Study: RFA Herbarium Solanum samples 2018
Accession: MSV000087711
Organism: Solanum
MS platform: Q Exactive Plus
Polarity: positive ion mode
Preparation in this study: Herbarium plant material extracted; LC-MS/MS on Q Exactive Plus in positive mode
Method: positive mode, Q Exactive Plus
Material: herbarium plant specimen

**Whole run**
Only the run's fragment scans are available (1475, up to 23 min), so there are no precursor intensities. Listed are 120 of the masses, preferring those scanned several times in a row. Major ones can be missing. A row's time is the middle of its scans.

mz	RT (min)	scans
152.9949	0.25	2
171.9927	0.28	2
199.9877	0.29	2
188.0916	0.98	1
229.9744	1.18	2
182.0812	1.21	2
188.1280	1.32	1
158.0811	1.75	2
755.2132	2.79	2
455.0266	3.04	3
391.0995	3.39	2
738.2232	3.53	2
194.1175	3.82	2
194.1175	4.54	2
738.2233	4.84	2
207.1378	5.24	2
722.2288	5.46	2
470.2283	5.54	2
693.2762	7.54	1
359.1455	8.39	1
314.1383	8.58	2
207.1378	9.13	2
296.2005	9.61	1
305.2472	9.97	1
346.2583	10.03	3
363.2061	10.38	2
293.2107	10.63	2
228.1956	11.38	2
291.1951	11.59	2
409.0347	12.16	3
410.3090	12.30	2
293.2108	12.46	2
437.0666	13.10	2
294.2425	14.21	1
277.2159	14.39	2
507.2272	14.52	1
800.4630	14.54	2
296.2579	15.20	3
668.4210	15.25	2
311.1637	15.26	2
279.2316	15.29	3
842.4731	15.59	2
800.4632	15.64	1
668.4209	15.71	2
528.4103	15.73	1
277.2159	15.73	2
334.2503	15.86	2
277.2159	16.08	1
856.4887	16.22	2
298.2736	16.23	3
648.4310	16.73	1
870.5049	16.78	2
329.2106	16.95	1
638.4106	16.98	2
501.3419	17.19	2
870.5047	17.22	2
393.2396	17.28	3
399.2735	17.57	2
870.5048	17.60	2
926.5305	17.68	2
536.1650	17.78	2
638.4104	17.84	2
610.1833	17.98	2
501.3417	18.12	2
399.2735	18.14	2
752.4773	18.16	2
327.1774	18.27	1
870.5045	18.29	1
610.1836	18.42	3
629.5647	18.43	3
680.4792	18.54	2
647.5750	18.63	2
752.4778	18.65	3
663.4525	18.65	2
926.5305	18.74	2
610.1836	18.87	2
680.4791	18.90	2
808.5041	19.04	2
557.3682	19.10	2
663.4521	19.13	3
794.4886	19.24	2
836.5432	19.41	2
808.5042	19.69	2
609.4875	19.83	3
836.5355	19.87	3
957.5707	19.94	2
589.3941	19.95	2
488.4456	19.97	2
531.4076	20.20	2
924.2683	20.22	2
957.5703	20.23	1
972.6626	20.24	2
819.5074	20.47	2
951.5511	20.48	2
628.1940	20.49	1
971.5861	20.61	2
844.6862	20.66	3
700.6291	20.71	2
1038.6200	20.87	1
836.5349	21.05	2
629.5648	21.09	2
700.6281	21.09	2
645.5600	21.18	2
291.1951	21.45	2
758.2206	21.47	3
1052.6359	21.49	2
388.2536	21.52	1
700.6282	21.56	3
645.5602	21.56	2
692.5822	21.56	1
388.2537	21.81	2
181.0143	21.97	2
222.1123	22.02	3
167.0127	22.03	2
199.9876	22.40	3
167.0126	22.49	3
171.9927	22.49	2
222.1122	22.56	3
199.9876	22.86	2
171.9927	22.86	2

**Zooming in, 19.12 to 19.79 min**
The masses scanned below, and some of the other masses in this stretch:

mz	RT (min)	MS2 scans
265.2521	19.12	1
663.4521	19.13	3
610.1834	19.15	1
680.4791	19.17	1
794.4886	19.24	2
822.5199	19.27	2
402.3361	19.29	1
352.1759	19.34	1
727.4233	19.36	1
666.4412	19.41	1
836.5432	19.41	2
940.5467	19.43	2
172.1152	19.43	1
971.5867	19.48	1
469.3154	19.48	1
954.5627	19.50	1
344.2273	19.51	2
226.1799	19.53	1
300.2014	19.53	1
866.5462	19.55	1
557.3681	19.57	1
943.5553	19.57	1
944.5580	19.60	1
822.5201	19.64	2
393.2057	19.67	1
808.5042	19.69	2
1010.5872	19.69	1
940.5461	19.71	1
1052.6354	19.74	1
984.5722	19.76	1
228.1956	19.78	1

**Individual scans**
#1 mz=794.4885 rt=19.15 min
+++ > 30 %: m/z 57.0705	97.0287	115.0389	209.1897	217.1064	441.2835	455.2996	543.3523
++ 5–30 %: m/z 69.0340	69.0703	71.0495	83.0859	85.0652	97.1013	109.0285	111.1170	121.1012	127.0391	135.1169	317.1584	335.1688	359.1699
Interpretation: Likely formula C39H68O15 ([M+NH4]+, ion C39H72NO15+). Confidence 0.89.
Peak formulas, by exact mass: 543.3523 C29H51O9+; 455.2996 C25H43O7+; 441.2835 C24H41O7+; 359.1699 C17H27O8+; 335.1688 C15H27O8+; 317.1584 C15H25O7+; 217.1064 C10H17O5+; 209.1897 C14H25O+; 135.1169 C10H15+; 127.0391 C6H7O3+; 121.1012 C9H13+; 115.0389 C5H7O3+; 111.1170 C8H15+; 109.0285 C6H5O2+; 97.1013 C7H13+; 97.0287 C5H5O2+; 85.0652 C5H9O+; 83.0859 C6H11+; 71.0495 C4H7O+; 69.0703 C5H9+; 69.0340 C4H5O+; 57.0705 C4H9+

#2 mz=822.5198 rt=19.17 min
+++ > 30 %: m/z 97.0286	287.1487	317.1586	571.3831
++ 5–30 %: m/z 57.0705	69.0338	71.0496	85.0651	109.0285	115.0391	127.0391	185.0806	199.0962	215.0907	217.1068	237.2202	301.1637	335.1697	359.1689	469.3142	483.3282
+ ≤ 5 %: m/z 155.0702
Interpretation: Likely formula C41H72O15 ([M+NH4]+, ion C41H76NO15+). Confidence 0.94.
Peak formulas, by exact mass: 571.3831 C31H55O9+; 469.3142 C26H45O7+; 359.1689 C17H27O8+; 335.1697 C15H27O8+; 317.1586 C15H25O7+; 301.1637 C15H25O6+; 287.1487 C14H23O6+; 237.2202 C16H29O+; 217.1068 C10H17O5+; 215.0907 C10H15O5+; 199.0962 C10H15O4+; 185.0806 C9H13O4+; 155.0702 C8H11O3+; 127.0391 C6H7O3+; 115.0391 C5H7O3+; 109.0285 C6H5O2+; 97.0286 C5H5O2+; 85.0651 C5H9O+; 71.0496 C4H7O+; 69.0338 C4H5O+; 57.0705 C4H9+

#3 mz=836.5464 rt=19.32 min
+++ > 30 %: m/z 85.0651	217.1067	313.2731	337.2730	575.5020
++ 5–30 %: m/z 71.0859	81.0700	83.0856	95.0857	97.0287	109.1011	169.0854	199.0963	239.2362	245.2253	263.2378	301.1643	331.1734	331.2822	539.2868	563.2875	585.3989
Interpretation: By mass alone: 109.1011 C8H13+, 97.0287 C5H5O2+, 95.0857 C7H11+, 85.0651 C5H9O+, 83.0856 C6H11+, 81.0700 C6H9+, 71.0859 C5H11+. No confident formula. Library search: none.

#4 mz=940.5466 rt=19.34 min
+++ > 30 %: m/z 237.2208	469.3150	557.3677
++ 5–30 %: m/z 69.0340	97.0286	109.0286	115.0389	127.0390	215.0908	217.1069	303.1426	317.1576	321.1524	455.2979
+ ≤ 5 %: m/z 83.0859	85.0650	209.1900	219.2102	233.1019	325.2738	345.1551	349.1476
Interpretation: Likely formula C45H78O19 ([M+NH4]+, ion C45H82NO19+). Confidence 0.93.
Peak formulas, by exact mass: 557.3677 C30H53O9+; 469.3150 C26H45O7+; 345.1551 C16H25O8+; 237.2208 C16H29O+; 217.1069 C10H17O5+; 215.0908 C10H15O5+; 127.0390 C6H7O3+; 115.0389 C5H7O3+; 109.0286 C6H5O2+; 97.0286 C5H5O2+; 85.0650 C5H9O+; 69.0340 C4H5O+

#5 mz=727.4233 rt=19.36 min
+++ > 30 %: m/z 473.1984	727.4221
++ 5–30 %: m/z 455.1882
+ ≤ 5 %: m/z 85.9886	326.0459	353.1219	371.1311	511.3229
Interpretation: Formula candidates: C36H64NaO13+, score 0.66. If right, neutral C36H64O13, [M+Na]+. If C36H64NaO13+: assigned ions: 511.3229 C26H48NaO8+, 473.1984 C20H34NaO11+, 455.1882 C20H32NaO10+, 371.1311 C15H24NaO9+, 353.1219 C17H21O8+. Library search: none.

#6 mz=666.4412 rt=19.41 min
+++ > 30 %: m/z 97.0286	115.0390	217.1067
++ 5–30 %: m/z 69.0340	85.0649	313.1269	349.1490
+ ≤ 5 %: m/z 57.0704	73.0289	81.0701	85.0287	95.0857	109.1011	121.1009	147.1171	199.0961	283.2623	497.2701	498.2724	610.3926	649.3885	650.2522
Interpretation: Tentative composition C33H64NO12+. Confidence 0.55.
Peak formulas, by exact mass: 349.1490 C15H25O9+; 217.1067 C10H17O5+; 115.0390 C5H7O3+; 97.0286 C5H5O2+; 85.0649 C5H9O+; 69.0340 C4H5O+

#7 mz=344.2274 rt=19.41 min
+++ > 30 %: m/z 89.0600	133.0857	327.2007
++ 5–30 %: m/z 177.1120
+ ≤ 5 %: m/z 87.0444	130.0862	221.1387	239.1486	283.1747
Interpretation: Best structure, with high confidence: heptaethylene glycol, OCCOCCOCCOCCOCCOCCOCCO (C14H30O8, [M+NH4]+). Confidence 0.95.
Peak formulas, by exact mass: 327.2007 C14H31O8+ (loss of NH3); 177.1120 C8H17O4+ (*CCOCCOCCOCCO); 133.0857 C6H13O3+ (*CCOCCOCCO); 89.0600 C4H9O2+ (*CCOCCO)
Candidates for C14H30O8 [M+NH4]+, with the chance of each: heptaethylene glycol, OCCOCCOCCOCCOCCOCCOCCO 95%; not listed 5%

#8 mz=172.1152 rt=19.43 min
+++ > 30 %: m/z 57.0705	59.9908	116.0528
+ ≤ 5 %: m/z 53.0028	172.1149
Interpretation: Likely formula C9H17NS ([M+H]+, ion C9H18NS+). Confidence 0.96.
Peak formulas, by exact mass: 172.1149 precursor; 116.0528 C5H10NS+ (loss of C4H8); 59.9908 CH2NS+; 57.0705 C4H9+
Candidates for C9H17NS [M+H]+, with the chance of each: 1-isothiocyanato-2,4,4-trimethylpentane, CC(CN=C=S)CC(C)(C)C 14%; CC(C)CCCCCN=C=S (in silico) 7%; 1-isothiocyanatooctane, CCCCCCCCN=C=S 5%; not listed 74%

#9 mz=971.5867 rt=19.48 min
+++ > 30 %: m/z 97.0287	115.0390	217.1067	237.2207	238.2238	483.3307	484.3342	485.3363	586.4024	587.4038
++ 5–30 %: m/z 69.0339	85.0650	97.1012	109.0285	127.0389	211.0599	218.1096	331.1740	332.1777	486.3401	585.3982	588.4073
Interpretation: By mass alone: 127.0389 C6H7O3+, 115.0390 C5H7O3+, 109.0285 C6H5O2+, 97.1012 C7H13+, 97.0287 C5H5O2+, 85.0650 C5H9O+, 69.0339 C4H5O+. No confident formula. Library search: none.

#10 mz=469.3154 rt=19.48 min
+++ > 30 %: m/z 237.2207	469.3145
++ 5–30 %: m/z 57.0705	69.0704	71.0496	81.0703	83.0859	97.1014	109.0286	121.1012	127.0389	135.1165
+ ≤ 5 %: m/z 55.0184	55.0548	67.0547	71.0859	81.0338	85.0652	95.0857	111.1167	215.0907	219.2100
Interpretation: Ion formula C26H45O7+; adduct and structure open. Confidence 0.95.
Peak formulas, by exact mass: 469.3145 precursor; 237.2207 C16H29O+; 219.2100 C16H27+; 215.0907 C10H15O5+; 135.1165 C10H15+; 127.0389 C6H7O3+; 121.1012 C9H13+; 111.1167 C8H15+; 109.0286 C6H5O2+; 97.1014 C7H13+; 95.0857 C7H11+; 85.0652 C5H9O+; 83.0859 C6H11+; 81.0703 C6H9+; 81.0338 C5H5O+; 71.0859 C5H11+; 71.0496 C4H7O+; 69.0704 C5H9+; 67.0547 C5H7+; 57.0705 C4H9+; 55.0548 C4H7+; 55.0184 C3H3O+

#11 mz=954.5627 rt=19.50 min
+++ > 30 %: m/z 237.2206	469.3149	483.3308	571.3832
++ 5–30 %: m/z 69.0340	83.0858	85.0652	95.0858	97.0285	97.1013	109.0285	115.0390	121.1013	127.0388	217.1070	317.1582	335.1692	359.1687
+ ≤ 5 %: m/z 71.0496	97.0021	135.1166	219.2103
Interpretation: Likely formula C46H80O19 ([M+NH4]+, ion C46H84NO19+). Confidence 0.89.
Peak formulas, by exact mass: 571.3832 C31H55O9+; 483.3308 C27H47O7+; 469.3149 C26H45O7+; 359.1687 C17H27O8+; 335.1692 C15H27O8+; 237.2206 C16H29O+; 219.2103 C16H27+; 217.1070 C10H17O5+; 135.1166 C10H15+; 127.0388 C6H7O3+; 121.1013 C9H13+; 115.0390 C5H7O3+; 109.0285 C6H5O2+; 97.1013 C7H13+; 97.0285 C5H5O2+; 95.0858 C7H11+; 85.0652 C5H9O+; 83.0858 C6H11+; 69.0340 C4H5O+

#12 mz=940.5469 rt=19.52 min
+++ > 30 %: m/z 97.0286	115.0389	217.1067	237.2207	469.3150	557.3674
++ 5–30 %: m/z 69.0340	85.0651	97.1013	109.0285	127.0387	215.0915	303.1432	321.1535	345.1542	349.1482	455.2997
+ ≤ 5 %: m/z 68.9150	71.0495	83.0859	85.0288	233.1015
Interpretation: Likely formula C45H78O19 ([M+NH4]+, ion C45H82NO19+). Confidence 0.93.
Peak formulas, by exact mass: 557.3674 C30H53O9+; 469.3150 C26H45O7+; 455.2997 C25H43O7+; 349.1482 C15H25O9+; 345.1542 C16H25O8+; 321.1535 C14H25O8+; 303.1432 C14H23O7+; 237.2207 C16H29O+; 233.1015 C10H17O6+; 217.1067 C10H17O5+; 215.0915 C10H15O5+; 127.0387 C6H7O3+; 115.0389 C5H7O3+; 109.0285 C6H5O2+; 97.1013 C7H13+; 97.0286 C5H5O2+; 85.0651 C5H9O+; 83.0859 C6H11+; 71.0495 C4H7O+; 69.0340 C4H5O+

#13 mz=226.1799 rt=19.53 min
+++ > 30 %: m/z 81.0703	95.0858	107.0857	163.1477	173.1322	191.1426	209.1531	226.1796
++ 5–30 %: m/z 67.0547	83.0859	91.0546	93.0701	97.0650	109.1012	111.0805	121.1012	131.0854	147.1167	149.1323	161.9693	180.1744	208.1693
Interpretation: Ion formula C13H24NO2+; adduct and structure open. Confidence 1.00.
Peak formulas, by exact mass: 226.1796 precursor; 209.1531 C13H21O2+ (loss of NH3); 208.1693 C13H22NO+ (loss of H2O); 191.1426 C13H19O+ (loss of H2O + NH3); 180.1744 C12H22N+ (loss of CH2O2); 173.1322 C13H17+ (loss of 2 H2O + NH3); 163.1477 C12H19+ (loss of CH5NO2); 149.1323 C11H17+ (loss of C2H7NO2); 147.1167 C11H15+; 131.0854 C10H11+; 121.1012 C9H13+; 111.0805 C7H11O+; 109.1012 C8H13+; 107.0857 C8H11+; 97.0650 C6H9O+; 95.0858 C7H11+; 93.0701 C7H9+; 91.0546 C7H7+; 83.0859 C6H11+; 81.0703 C6H9+; 67.0547 C5H7+

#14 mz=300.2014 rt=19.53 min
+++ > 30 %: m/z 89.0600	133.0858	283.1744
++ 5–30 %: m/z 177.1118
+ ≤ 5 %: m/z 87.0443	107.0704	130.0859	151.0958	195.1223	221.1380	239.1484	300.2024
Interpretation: Best structure, with high confidence: Hexaethylene glycol, OCCOCCOCCOCCOCCOCCO (C12H26O7, [M+NH4]+). Confidence 0.94.
Peak formulas, by exact mass: 300.2024 precursor; 283.1744 C12H27O7+ (loss of NH3); 133.0858 C6H13O3+ (*CCOCCOCCO); 89.0600 C4H9O2+ (*CCOCCO)
Candidates for C12H26O7 [M+NH4]+, with the chance of each: Hexaethylene glycol, OCCOCCOCCOCCOCCOCCO 94%; not listed 6%

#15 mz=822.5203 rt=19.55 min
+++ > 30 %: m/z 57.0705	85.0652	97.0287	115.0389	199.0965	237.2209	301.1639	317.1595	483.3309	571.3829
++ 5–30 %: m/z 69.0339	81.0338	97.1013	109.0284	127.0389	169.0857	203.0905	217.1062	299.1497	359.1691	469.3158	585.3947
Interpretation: Likely formula C41H72O15 ([M+NH4]+, ion C41H76NO15+). Confidence 0.93.
Peak formulas, by exact mass: 571.3829 C31H55O9+; 483.3309 C27H47O7+; 469.3158 C26H45O7+; 359.1691 C17H27O8+; 317.1595 C15H25O7+; 301.1639 C15H25O6+; 237.2209 C16H29O+; 217.1062 C10H17O5+; 203.0905 C9H15O5+; 199.0965 C10H15O4+; 169.0857 C9H13O3+; 127.0389 C6H7O3+; 115.0389 C5H7O3+; 109.0284 C6H5O2+; 97.1013 C7H13+; 97.0287 C5H5O2+; 85.0652 C5H9O+; 81.0338 C5H5O+; 69.0339 C4H5O+; 57.0705 C4H9+

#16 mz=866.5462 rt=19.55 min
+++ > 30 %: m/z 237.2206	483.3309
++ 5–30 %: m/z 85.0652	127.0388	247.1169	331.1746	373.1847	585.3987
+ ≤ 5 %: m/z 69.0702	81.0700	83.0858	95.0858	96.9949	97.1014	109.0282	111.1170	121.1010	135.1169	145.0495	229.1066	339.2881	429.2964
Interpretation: By mass alone: 127.0388 C6H7O3+, 85.0652 C5H9O+. No confident formula. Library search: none.

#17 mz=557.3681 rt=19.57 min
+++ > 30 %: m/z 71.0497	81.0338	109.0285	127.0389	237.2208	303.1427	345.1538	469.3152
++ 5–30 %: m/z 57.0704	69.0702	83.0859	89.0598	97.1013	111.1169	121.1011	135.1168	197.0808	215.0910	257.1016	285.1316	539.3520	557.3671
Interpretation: Tentative composition C30H53O9+. Confidence 0.89.
Peak formulas, by exact mass: 557.3671 precursor; 469.3152 C26H45O7+ (loss of C4H8O2); 345.1538 C16H25O8+; 303.1427 C14H23O7+; 257.1016 C12H17O6+; 237.2208 C16H29O+; 215.0910 C10H15O5+; 197.0808 C10H13O4+; 135.1168 C10H15+; 127.0389 C6H7O3+; 121.1011 C9H13+; 111.1169 C8H15+; 109.0285 C6H5O2+; 97.1013 C7H13+; 89.0598 C4H9O2+; 83.0859 C6H11+; 81.0338 C5H5O+; 71.0497 C4H7O+; 69.0702 C5H9+; 57.0704 C4H9+

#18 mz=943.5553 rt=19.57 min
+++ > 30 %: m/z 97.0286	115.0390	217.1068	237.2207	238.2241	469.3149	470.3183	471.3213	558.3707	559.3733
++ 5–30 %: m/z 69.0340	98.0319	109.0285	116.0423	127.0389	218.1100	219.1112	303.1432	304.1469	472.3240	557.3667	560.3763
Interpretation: By mass alone: 127.0389 C6H7O3+, 115.0390 C5H7O3+, 109.0285 C6H5O2+, 97.0286 C5H5O2+. No confident formula. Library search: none.

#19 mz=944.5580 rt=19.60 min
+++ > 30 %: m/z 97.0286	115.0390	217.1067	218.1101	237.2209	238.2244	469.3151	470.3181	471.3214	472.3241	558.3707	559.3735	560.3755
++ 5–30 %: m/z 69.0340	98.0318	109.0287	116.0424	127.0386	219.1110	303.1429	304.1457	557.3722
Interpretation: Tentative composition C48H82NO17+. Confidence 0.55. Likely class: Prenol lipids.
Peak formulas, by exact mass: 557.3722 C33H51NO6+•; 470.3181 C33H42O2+•; 469.3151 C26H45O7+; 304.1457 C21H20O2+•; 303.1429 C14H23O7+; 237.2209 C16H29O+; 217.1067 C10H17O5+; 127.0386 C6H7O3+; 115.0390 C5H7O3+; 109.0287 C6H5O2+; 97.0286 C5H5O2+; 69.0340 C4H5O+

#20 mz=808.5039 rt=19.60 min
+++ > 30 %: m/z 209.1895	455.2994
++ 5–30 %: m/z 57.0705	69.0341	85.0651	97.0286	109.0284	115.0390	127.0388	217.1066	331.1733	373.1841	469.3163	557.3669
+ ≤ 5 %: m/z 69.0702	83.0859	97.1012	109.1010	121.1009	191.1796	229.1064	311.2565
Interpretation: Likely formula C40H70O15 ([M+NH4]+, ion C40H74NO15+). Confidence 0.74.
Peak formulas, by exact mass: 557.3669 C30H53O9+; 469.3163 C26H45O7+; 455.2994 C25H43O7+; 229.1064 C11H17O5+; 217.1066 C10H17O5+; 209.1895 C14H25O+; 127.0388 C6H7O3+; 115.0390 C5H7O3+; 109.0284 C6H5O2+; 97.0286 C5H5O2+; 85.0651 C5H9O+; 69.0341 C4H5O+; 57.0705 C4H9+

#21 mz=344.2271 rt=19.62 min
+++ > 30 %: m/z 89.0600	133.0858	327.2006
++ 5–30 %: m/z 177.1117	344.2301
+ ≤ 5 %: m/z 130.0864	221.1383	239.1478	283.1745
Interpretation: Best structure, with high confidence: heptaethylene glycol, OCCOCCOCCOCCOCCOCCOCCO (C14H30O8, [M+NH4]+). Confidence 0.94.
Peak formulas, by exact mass: 344.2301 precursor; 327.2006 C14H31O8+ (loss of NH3); 177.1117 C8H17O4+ (*CCOCCOCCOCCO); 133.0858 C6H13O3+ (*CCOCCOCCO); 89.0600 C4H9O2+ (*CCOCCO)
Candidates for C14H30O8 [M+NH4]+, with the chance of each: heptaethylene glycol, OCCOCCOCCOCCOCCOCCOCCO 94%; not listed 6%

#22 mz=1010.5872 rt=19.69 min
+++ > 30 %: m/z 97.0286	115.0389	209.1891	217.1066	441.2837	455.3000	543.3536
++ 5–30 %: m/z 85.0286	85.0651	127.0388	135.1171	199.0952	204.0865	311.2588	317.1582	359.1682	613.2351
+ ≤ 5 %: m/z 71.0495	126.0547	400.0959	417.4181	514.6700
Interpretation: By mass alone: 135.1171 C10H15+, 127.0388 C6H7O3+, 115.0389 C5H7O3+, 97.0286 C5H5O2+, 85.0651 C5H9O+, 85.0286 C4H5O2+. No confident formula. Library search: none.

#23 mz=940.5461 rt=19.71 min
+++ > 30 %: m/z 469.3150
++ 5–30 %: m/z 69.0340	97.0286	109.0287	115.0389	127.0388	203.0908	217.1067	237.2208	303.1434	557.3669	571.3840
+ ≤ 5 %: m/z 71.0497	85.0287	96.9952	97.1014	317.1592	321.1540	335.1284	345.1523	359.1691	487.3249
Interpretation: Likely formula C45H78O19 ([M+NH4]+, ion C45H82NO19+). Confidence 0.92.
Peak formulas, by exact mass: 571.3840 C31H55O9+; 557.3669 C30H53O9+; 469.3150 C26H45O7+; 303.1434 C14H23O7+; 237.2208 C16H29O+; 217.1067 C10H17O5+; 203.0908 C9H15O5+; 127.0388 C6H7O3+; 115.0389 C5H7O3+; 109.0287 C6H5O2+; 97.0286 C5H5O2+; 69.0340 C4H5O+

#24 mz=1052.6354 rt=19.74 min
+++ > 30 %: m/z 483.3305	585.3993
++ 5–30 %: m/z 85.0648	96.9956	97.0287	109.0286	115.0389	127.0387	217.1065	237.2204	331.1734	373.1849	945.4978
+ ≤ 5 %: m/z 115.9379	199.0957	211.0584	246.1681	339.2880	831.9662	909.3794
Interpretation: By mass alone: 127.0387 C6H7O3+, 115.0389 C5H7O3+, 109.0286 C6H5O2+, 97.0287 C5H5O2+, 85.0648 C5H9O+. No confident formula. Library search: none.

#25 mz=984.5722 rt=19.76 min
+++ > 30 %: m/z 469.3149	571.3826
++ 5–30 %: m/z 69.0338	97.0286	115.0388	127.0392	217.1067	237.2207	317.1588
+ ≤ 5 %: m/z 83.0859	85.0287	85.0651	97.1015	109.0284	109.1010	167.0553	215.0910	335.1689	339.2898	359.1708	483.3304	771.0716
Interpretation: By mass alone: 127.0392 C6H7O3+, 115.0388 C5H7O3+, 97.0286 C5H5O2+, 69.0338 C4H5O+. No confident formula. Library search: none.

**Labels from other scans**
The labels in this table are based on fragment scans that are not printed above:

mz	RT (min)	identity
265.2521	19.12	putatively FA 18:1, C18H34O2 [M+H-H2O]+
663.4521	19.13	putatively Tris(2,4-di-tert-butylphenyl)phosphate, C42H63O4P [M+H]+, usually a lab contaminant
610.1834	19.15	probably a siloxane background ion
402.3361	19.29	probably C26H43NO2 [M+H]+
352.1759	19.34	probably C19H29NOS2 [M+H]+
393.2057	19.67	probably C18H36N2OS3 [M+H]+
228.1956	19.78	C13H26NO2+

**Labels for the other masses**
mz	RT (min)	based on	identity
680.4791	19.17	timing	probably [M+NH4]+ of the molecule that gives 663.4521 (putatively Tris(2,4-di-tert-butylphenyl)phosphate), usually a lab contaminant
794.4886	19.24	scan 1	probably C39H68O15 [M+NH4]+
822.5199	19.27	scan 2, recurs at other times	probably C41H72O15 [M+NH4]+ (perhaps background, or a peak's tail)
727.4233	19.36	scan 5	not assigned
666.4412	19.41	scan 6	tentatively C33H64NO12+
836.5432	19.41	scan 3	not assigned
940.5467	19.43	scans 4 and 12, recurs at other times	probably C45H78O19 [M+NH4]+ (perhaps background, or a peak's tail)
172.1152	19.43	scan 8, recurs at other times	probably C9H17NS [M+H]+ (perhaps background, or a peak's tail)
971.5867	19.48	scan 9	not assigned
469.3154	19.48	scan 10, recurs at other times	C26H45O7+ (perhaps background, or a peak's tail)
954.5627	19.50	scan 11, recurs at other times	probably C46H80O19 [M+NH4]+ (perhaps background, or a peak's tail)
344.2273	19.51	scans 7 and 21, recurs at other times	heptaethylene glycol, C14H30O8 [M+NH4]+, usually a lab contaminant (perhaps background, or a peak's tail)
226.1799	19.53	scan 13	C13H24NO2+
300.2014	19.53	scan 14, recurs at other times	Hexaethylene glycol, C12H26O7 [M+NH4]+, usually a lab contaminant (perhaps background, or a peak's tail)
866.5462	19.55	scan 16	not assigned
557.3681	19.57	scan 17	tentatively C30H53O9+
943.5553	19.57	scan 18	not assigned
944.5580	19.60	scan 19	tentatively C48H82NO17+
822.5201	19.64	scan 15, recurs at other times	probably C41H72O15 [M+NH4]+ (perhaps background, or a peak's tail)
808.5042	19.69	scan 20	probably C40H70O15 [M+NH4]+
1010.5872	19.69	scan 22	not assigned
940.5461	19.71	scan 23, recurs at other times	probably C45H78O19 [M+NH4]+ (perhaps background, or a peak's tail)
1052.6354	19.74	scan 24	not assigned
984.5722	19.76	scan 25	not assigned

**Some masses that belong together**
- At 19.13 min, 2 masses probably come from one molecule, putatively Tris(2,4-di-tert-butylphenyl)phosphate (C42H63O4P), usually a lab contaminant: 663.4521 [M+H]+ and 680.4791 [M+NH4]+.